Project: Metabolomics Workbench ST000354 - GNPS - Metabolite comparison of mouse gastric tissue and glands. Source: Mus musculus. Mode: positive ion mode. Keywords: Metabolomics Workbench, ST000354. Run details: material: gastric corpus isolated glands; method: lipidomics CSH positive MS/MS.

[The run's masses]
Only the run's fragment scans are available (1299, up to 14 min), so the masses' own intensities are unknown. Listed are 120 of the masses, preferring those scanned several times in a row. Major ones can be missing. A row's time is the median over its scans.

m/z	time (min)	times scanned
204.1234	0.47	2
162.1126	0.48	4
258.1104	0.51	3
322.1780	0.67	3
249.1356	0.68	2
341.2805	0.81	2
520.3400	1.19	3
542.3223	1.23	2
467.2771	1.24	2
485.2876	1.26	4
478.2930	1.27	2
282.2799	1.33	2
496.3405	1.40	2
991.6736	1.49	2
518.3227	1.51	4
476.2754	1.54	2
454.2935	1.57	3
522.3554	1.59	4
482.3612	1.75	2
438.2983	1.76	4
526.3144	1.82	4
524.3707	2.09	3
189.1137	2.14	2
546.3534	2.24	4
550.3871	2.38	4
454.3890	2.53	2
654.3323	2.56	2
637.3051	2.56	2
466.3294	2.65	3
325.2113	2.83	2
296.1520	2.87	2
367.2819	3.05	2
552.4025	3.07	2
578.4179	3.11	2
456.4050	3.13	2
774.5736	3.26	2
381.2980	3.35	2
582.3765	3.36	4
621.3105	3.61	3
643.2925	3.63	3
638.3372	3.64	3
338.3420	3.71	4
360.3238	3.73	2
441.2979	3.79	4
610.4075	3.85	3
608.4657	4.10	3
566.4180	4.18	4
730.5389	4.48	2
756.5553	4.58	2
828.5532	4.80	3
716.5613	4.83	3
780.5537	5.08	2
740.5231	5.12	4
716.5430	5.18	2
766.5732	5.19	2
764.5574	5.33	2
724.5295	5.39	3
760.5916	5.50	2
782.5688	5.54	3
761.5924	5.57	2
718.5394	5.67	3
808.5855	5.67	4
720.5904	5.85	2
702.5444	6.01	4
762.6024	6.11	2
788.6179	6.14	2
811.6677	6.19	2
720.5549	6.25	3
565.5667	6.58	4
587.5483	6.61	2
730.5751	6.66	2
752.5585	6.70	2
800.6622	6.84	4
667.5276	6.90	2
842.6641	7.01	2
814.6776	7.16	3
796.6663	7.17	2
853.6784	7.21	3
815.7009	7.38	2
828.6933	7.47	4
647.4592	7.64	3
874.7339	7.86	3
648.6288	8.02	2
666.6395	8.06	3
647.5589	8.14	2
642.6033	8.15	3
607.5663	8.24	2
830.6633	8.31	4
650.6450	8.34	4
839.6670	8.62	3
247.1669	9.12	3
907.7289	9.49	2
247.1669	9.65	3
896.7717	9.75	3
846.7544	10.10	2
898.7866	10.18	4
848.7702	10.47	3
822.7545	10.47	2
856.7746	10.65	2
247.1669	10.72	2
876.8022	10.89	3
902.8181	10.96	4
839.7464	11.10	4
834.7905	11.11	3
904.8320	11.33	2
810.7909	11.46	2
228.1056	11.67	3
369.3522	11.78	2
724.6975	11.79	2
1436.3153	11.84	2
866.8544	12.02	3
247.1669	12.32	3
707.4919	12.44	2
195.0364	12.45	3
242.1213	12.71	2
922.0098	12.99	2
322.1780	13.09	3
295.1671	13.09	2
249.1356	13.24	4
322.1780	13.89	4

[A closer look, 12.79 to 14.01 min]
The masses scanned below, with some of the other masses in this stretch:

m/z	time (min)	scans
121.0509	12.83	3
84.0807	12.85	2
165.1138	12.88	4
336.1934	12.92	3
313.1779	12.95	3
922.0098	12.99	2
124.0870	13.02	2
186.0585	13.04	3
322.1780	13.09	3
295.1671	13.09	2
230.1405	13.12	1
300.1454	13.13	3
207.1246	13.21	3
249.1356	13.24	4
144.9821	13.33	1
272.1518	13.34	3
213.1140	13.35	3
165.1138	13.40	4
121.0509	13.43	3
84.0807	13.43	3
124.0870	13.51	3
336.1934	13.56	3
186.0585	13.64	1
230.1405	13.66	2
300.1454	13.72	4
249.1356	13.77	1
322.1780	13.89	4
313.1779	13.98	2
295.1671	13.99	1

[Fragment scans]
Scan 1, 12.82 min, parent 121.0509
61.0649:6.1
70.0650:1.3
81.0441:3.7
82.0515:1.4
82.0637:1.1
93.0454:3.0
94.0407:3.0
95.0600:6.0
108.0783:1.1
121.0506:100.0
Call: Ion formula probably C5H5N4+.

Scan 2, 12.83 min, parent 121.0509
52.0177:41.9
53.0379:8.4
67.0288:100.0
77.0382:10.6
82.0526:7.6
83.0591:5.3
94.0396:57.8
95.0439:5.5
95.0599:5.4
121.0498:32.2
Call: Tentatively Purine, c1ncc2nc[nH]c2n1 or a related isomer (C5H4N4, [M+H]+).
Peak assignments:
m/z 52.0177 C3H2N+
m/z 67.0288 C3H3N2+
m/z 94.0396 C4H4N3+
m/z 121.0498 C5H5N4+ precursor
Candidates for C5H4N4 [M+H]+, with the chance of each:
Purine, c1ncc2nc[nH]c2n1 40%
other 60%

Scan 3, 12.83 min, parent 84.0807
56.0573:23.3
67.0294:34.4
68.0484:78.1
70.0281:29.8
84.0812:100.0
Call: Ion formula probably C5H10N+. This scan alone may not settle the call.

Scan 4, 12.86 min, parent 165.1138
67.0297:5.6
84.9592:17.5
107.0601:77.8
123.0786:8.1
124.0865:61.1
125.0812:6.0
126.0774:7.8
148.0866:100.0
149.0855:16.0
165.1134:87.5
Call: Ion formula C8H13N4+; adduct and structure open.
Peak assignments:
m/z 67.0297 C3H3N2+
m/z 107.0601 C6H7N2+
m/z 124.0865 C6H10N3+
m/z 125.0812 C5H9N4+
m/z 148.0866 C8H10N3+
m/z 165.1134 C8H13N4+ precursor

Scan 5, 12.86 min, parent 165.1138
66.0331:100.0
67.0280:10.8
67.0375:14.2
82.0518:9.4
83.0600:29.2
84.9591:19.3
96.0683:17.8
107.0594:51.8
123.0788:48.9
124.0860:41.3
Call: Ion formula C8H13N4+; adduct and structure open. Another ion of the same compound would help confirm this.
Peak assignments:
m/z 66.0331 C4H4N+
m/z 83.0600 C4H7N2+
m/z 107.0594 C6H7N2+
m/z 123.0788 C6H9N3+•
m/z 124.0860 C6H10N3+

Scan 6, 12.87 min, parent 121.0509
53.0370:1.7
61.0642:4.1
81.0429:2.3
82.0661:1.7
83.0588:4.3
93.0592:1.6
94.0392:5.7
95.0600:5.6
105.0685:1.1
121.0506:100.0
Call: C5H5N4+; most likely C5H4N4 as [M+H]+. No structure assigned.

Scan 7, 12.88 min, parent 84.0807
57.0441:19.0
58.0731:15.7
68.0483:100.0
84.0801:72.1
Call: Ion formula probably C5H10N+.

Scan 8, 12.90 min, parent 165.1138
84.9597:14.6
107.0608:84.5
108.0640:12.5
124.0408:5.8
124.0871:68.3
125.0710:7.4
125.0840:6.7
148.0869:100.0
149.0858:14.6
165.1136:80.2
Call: Ion formula C8H13N4+; adduct and structure open.
Peak assignments:
m/z 107.0608 C6H7N2+
m/z 124.0871 C6H10N3+
m/z 148.0869 C8H10N3+
m/z 165.1136 C8H13N4+ precursor

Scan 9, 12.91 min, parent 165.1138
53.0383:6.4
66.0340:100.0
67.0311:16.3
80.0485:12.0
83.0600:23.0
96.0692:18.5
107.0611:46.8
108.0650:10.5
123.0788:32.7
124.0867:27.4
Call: C8H13N4+; most likely C8H12N4 as [M+H]+. No structure assigned.
Peak assignments:
m/z 53.0383 C4H5+
m/z 66.0340 C4H4N+
m/z 80.0485 C5H6N+
m/z 83.0600 C4H7N2+
m/z 107.0611 C6H7N2+
m/z 123.0788 C6H9N3+•
m/z 124.0867 C6H10N3+
Candidates for C8H12N4 [M+H]+, with the chance of each:
N-[(E)-ethylideneamino]-4,6-dimethylpyrimidin-2-amine, CC=NNc1nc(C)cc(C)n1 6%
N-[(Z)-ethylideneamino]-2,6-dimethylpyrimidin-4-amine, CC=NNc1cc(C)nc(C)n1 4%
N'-(4,6-dimethylpyrimidin-2-yl)ethanimidamide, CC(N)=Nc1nc(C)cc(C)n1 3%
other 87%

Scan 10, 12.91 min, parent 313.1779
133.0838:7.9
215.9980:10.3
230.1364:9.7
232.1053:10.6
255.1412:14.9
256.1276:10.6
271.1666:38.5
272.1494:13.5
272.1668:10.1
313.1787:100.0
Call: Precursor loses C2H2O to 271.1666. Formula: undetermined. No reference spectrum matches.

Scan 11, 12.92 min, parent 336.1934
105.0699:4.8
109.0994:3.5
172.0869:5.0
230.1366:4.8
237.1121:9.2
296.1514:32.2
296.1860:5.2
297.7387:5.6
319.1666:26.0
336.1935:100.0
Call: Precursor loses NH3 to 319.1666. Low-mass fragments fit 172.0869 C10H10N3+, 105.0699 C8H9+. Formula: undetermined. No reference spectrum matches.

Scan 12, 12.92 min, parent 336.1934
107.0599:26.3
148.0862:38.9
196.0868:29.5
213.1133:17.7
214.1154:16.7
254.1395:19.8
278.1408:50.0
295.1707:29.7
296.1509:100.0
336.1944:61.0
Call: Low-mass fragments fit 148.0862 C8H10N3+, 107.0599 C6H7N2+. Formula: undetermined. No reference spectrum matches.

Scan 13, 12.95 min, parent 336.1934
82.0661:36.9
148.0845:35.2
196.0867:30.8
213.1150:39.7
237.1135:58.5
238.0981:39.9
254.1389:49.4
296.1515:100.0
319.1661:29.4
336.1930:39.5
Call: Precursor loses NH3 to 319.1661. Formula: undetermined. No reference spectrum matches.

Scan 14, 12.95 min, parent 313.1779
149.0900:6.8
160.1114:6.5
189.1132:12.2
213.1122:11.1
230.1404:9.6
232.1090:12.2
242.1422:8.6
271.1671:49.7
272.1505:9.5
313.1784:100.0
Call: Precursor loses C2H2O to 271.1671. Low-mass fragments fit 160.1114 C11H14N+. Formula: undetermined. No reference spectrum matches.

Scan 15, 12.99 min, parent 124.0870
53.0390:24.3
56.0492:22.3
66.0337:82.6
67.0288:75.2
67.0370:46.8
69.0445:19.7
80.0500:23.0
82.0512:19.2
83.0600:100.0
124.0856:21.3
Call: Ion formula C6H10N3+; adduct and structure open.
Peak assignments:
m/z 53.0390 C4H5+
m/z 56.0492 C3H6N+
m/z 66.0337 C4H4N+
m/z 67.0288 C3H3N2+
m/z 69.0445 C3H5N2+
m/z 80.0500 C5H6N+
m/z 83.0600 C4H7N2+
m/z 124.0856 C6H10N3+ precursor

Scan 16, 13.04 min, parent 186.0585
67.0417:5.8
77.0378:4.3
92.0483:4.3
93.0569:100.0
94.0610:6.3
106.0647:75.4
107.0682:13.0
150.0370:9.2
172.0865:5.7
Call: C8H12NO2S+; most likely C8H11NO2S as [M+H]+. No structure assigned.
Peak assignments:
m/z 77.0378 C6H5+
m/z 93.0569 C6H7N+•
m/z 106.0647 C7H8N+
m/z 150.0370 C8H8NS+

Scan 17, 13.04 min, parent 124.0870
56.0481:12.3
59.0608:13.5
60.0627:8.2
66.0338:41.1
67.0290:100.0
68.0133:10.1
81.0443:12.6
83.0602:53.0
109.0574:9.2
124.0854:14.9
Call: Ion formula C6H10N3+; adduct and structure open.
Peak assignments:
m/z 59.0608 C2H7N2+
m/z 66.0338 C4H4N+
m/z 67.0290 C3H3N2+
m/z 81.0443 C4H5N2+
m/z 83.0602 C4H7N2+
m/z 124.0854 C6H10N3+ precursor

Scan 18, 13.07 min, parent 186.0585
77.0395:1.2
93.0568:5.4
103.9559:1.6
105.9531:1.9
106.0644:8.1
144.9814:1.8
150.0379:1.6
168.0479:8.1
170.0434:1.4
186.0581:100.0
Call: C8H12NO2S+; most likely C8H11NO2S as [M+H]+. No structure assigned. This scan alone may not settle the call.
Peak assignments:
m/z 93.0568 C6H7N+•
m/z 106.0644 C7H8N+
m/z 150.0379 C8H8NS+
m/z 168.0479 C8H10NOS+
m/z 186.0581 C8H12NO2S+ precursor

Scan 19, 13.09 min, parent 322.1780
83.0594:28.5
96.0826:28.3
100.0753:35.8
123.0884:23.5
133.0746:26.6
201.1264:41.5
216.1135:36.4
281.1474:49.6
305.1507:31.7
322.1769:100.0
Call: Precursor loses NH3 to 305.1507. Low-mass fragments fit 100.0753 C5H10NO+. Formula: undetermined. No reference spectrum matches.

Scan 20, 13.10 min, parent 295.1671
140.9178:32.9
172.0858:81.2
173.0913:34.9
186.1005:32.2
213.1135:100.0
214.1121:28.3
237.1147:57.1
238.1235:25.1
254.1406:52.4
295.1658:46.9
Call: Ion formula probably C16H19N6+.

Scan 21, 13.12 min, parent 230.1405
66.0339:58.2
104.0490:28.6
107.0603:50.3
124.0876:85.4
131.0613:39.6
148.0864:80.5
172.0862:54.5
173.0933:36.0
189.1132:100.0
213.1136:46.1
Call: Ion formula C12H16N5+; adduct and structure open. This scan alone may not settle the call.
Peak assignments:
m/z 66.0339 C4H4N+
m/z 104.0490 C7H6N+
m/z 107.0603 C6H7N2+
m/z 124.0876 C6H10N3+
m/z 148.0864 C8H10N3+
m/z 172.0862 C10H10N3+
m/z 189.1132 C10H13N4+
m/z 213.1136 C12H13N4+

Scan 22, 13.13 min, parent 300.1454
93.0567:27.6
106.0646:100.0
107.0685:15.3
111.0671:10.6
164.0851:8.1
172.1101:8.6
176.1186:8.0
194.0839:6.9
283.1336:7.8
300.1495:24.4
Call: Low-mass fragments fit 106.0646 C7H8N+. Formula: undetermined. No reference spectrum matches.

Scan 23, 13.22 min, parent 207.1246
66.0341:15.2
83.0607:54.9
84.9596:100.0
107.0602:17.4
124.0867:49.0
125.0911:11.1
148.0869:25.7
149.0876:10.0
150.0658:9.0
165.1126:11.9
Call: Ion formula C10H15N4O+; adduct and structure open.
Peak assignments:
m/z 66.0341 C4H4N+
m/z 83.0607 C4H7N2+
m/z 107.0602 C6H7N2+
m/z 124.0867 C6H10N3+
m/z 148.0869 C8H10N3+
m/z 150.0658 C7H8N3O+
m/z 165.1126 C8H13N4+

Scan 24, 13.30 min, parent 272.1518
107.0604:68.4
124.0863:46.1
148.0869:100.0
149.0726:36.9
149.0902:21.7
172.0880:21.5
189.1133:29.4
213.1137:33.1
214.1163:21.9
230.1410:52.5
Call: Precursor loses C2H2O to 230.1410. Low-mass fragments fit 148.0869 C8H10N3+, 124.0863 C6H10N3+, 107.0604 C6H7N2+. Formula: undetermined. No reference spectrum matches.

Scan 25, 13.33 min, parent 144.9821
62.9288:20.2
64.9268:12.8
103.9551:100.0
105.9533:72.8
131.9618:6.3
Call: Reads as inorganic or metal-containing ion.

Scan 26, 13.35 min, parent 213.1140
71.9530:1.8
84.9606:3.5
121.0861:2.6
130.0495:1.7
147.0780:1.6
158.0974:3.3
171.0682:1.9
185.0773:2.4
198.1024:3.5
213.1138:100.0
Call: Ion formula probably C12H13N4+. This scan alone may not settle the call.

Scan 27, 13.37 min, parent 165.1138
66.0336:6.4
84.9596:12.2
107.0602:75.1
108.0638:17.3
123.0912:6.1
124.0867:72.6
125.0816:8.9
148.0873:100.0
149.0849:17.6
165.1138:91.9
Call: Ion formula C8H13N4+; adduct and structure open.
Peak assignments:
m/z 66.0336 C4H4N+
m/z 107.0602 C6H7N2+
m/z 123.0912 C7H11N2+
m/z 124.0867 C6H10N3+
m/z 125.0816 C5H9N4+
m/z 148.0873 C8H10N3+
m/z 165.1138 C8H13N4+ precursor

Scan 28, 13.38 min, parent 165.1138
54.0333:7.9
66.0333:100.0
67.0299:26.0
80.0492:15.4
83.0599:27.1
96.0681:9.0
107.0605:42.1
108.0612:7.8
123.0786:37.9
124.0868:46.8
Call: Ion formula C8H13N4+; adduct and structure open.
Peak assignments:
m/z 54.0333 C3H4N+
m/z 66.0333 C4H4N+
m/z 67.0299 C3H3N2+
m/z 80.0492 C5H6N+
m/z 83.0599 C4H7N2+
m/z 107.0605 C6H7N2+
m/z 123.0786 C6H9N3+•
m/z 124.0868 C6H10N3+

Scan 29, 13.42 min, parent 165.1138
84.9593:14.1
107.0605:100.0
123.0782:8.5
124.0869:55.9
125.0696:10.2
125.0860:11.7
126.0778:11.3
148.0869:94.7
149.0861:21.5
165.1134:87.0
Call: Ion formula C8H13N4+; adduct and structure open.
Peak assignments:
m/z 107.0605 C6H7N2+
m/z 124.0869 C6H10N3+
m/z 148.0869 C8H10N3+
m/z 165.1134 C8H13N4+ precursor

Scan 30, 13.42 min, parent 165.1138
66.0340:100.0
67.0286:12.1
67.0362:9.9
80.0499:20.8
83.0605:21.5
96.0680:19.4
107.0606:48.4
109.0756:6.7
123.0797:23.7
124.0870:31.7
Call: Ion formula C8H13N4+; adduct and structure open.
Peak assignments:
m/z 66.0340 C4H4N+
m/z 67.0286 C3H3N2+
m/z 80.0499 C5H6N+
m/z 83.0605 C4H7N2+
m/z 107.0606 C6H7N2+
m/z 109.0756 C6H9N2+
m/z 123.0797 C6H9N3+•
m/z 124.0870 C6H10N3+

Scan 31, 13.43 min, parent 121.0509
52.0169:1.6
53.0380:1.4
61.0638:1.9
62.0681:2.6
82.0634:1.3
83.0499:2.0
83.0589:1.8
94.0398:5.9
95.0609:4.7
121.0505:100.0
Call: C5H5N4+; most likely C5H4N4 as [M+H]+. No structure assigned.

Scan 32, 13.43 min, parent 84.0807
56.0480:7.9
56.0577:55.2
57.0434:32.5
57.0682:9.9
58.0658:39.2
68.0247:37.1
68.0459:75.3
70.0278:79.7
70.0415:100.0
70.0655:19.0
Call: Ion formula C5H10N+; adduct and structure open. This scan alone may not settle the call. Much of the strong signal is not assigned to this ion.

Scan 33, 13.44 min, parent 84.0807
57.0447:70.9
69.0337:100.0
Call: Ion formula probably C5H10N+. This scan alone may not settle the call. Much of the strong signal is not assigned to this ion.

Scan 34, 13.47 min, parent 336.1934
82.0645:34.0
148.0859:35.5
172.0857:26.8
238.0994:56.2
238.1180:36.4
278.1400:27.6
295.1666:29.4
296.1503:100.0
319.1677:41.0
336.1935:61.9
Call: Ion formula probably C18H22N7+. This scan alone may not settle the call.

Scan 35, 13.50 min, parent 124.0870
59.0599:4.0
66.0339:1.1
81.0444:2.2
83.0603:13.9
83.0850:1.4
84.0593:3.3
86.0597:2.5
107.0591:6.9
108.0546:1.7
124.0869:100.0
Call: Ion formula C6H10N3+; adduct and structure open. This scan alone may not settle the call.
Peak assignments:
m/z 59.0599 C2H7N2+
m/z 66.0339 C4H4N+
m/z 81.0444 C4H5N2+
m/z 83.0603 C4H7N2+
m/z 108.0546 C5H6N3+
m/z 124.0869 C6H10N3+ precursor

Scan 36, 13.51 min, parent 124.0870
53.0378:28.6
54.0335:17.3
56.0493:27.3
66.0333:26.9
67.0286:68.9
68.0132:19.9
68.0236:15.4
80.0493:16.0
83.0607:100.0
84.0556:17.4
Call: Ion formula C6H10N3+; adduct and structure open.
Peak assignments:
m/z 53.0378 C4H5+
m/z 54.0335 C3H4N+
m/z 56.0493 C3H6N+
m/z 66.0333 C4H4N+
m/z 67.0286 C3H3N2+
m/z 80.0493 C5H6N+
m/z 83.0607 C4H7N2+
m/z 84.0556 C3H6N3+

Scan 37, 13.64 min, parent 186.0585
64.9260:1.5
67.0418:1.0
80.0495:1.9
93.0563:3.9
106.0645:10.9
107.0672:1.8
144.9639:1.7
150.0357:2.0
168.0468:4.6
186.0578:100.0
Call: C8H12NO2S+; most likely C8H11NO2S as [M+H]+. No structure assigned. Class: Pyridines and derivatives. This scan alone may not settle the call.
Peak assignments:
m/z 80.0495 C5H6N+
m/z 93.0563 C6H7N+•
m/z 106.0645 C7H8N+
m/z 168.0468 C8H10NOS+
m/z 186.0578 C8H12NO2S+ precursor

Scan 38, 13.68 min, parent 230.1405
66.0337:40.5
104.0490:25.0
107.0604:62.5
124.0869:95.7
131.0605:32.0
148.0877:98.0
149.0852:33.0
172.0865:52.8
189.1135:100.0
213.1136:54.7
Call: Ion formula probably C12H16N5+.
Peak assignments:
m/z 66.0337 C4H4N+
m/z 104.0490 C7H6N+
m/z 107.0604 C6H7N2+
m/z 124.0869 C6H10N3+
m/z 131.0605 C8H7N2+
m/z 148.0877 C8H10N3+
m/z 172.0865 C10H10N3+
m/z 189.1135 C10H13N4+
m/z 213.1136 C12H13N4+

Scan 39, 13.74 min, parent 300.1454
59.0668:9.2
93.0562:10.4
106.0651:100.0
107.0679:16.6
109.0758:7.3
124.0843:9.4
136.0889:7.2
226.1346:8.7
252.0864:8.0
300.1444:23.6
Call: Low-mass fragments fit 109.0758 C6H9N2+, 106.0651 C7H8N+. Candidate ion formulas, none certain: C14H22NO6+ 0.38. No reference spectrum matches.

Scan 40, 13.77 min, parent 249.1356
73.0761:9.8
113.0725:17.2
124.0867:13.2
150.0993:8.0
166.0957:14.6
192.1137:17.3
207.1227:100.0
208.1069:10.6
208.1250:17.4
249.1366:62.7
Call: Low-mass fragments fit 124.0867 C6H10N3+, 73.0761 C3H9N2+. Formula: undetermined. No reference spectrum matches.

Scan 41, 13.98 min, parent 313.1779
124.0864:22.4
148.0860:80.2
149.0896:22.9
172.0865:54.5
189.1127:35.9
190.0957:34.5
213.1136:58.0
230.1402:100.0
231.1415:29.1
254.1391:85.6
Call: Ion formula probably C16H21N6O+. Another ion of the same compound would help confirm this.
Peak assignments:
m/z 124.0864 C6H10N3+
m/z 148.0860 C8H10N3+
m/z 172.0865 C10H10N3+
m/z 189.1127 C10H13N4+
m/z 190.0957 C8H10N6+•
m/z 213.1136 C12H13N4+
m/z 230.1402 C12H16N5+
m/z 254.1391 C14H16N5+

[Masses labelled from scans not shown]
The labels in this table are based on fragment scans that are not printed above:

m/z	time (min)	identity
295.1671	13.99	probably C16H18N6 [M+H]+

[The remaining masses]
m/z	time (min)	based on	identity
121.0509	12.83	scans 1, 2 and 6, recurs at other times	tentatively Purine or an isomer, C5H4N4 [M+H]+ (perhaps background, or a peak's tail)
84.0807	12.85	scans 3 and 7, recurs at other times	tentatively C5H10N+ (perhaps background, or a peak's tail)
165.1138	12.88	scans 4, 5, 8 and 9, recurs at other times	probably C8H12N4 [M+H]+ (perhaps background, or a peak's tail)
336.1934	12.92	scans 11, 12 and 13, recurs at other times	unknown (perhaps background, or a peak's tail)
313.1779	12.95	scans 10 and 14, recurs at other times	unknown (perhaps background, or a peak's tail)
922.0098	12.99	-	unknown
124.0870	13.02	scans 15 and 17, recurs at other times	C6H10N3+ (perhaps background, or a peak's tail)
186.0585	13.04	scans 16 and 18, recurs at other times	probably C8H11NO2S [M+H]+ (perhaps background, or a peak's tail)
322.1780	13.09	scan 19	unknown
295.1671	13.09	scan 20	tentatively C16H19N6+
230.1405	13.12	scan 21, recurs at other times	probably C12H16N5+ (perhaps background, or a peak's tail)
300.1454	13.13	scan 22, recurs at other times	unknown (perhaps background, or a peak's tail)
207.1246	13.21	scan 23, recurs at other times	C10H15N4O+ (perhaps background, or a peak's tail)
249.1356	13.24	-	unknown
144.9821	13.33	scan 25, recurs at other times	probably an inorganic or metal-containing ion (perhaps background, or a peak's tail)
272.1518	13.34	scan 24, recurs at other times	unknown (perhaps background, or a peak's tail)
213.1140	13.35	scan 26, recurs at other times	tentatively C12H13N4+ (perhaps background, or a peak's tail)
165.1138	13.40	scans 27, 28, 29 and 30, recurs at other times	C8H13N4+ (perhaps background, or a peak's tail)
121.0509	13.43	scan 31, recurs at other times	probably C5H4N4 [M+H]+ (perhaps background, or a peak's tail)
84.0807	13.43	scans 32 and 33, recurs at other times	probably C5H10N+ (the spectrum may be mixed) (perhaps background, or a peak's tail)
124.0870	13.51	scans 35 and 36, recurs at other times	probably C6H10N3+ (perhaps background, or a peak's tail)
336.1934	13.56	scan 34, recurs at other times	tentatively C18H22N7+ (perhaps background, or a peak's tail)
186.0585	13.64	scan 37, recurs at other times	probably C8H11NO2S [M+H]+ (perhaps background, or a peak's tail)
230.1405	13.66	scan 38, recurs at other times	tentatively C12H16N5+ (perhaps background, or a peak's tail)
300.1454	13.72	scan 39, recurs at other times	unknown (perhaps background, or a peak's tail)
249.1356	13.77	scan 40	unknown
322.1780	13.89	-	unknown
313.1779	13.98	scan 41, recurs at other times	tentatively C16H21N6O+ (perhaps background, or a peak's tail)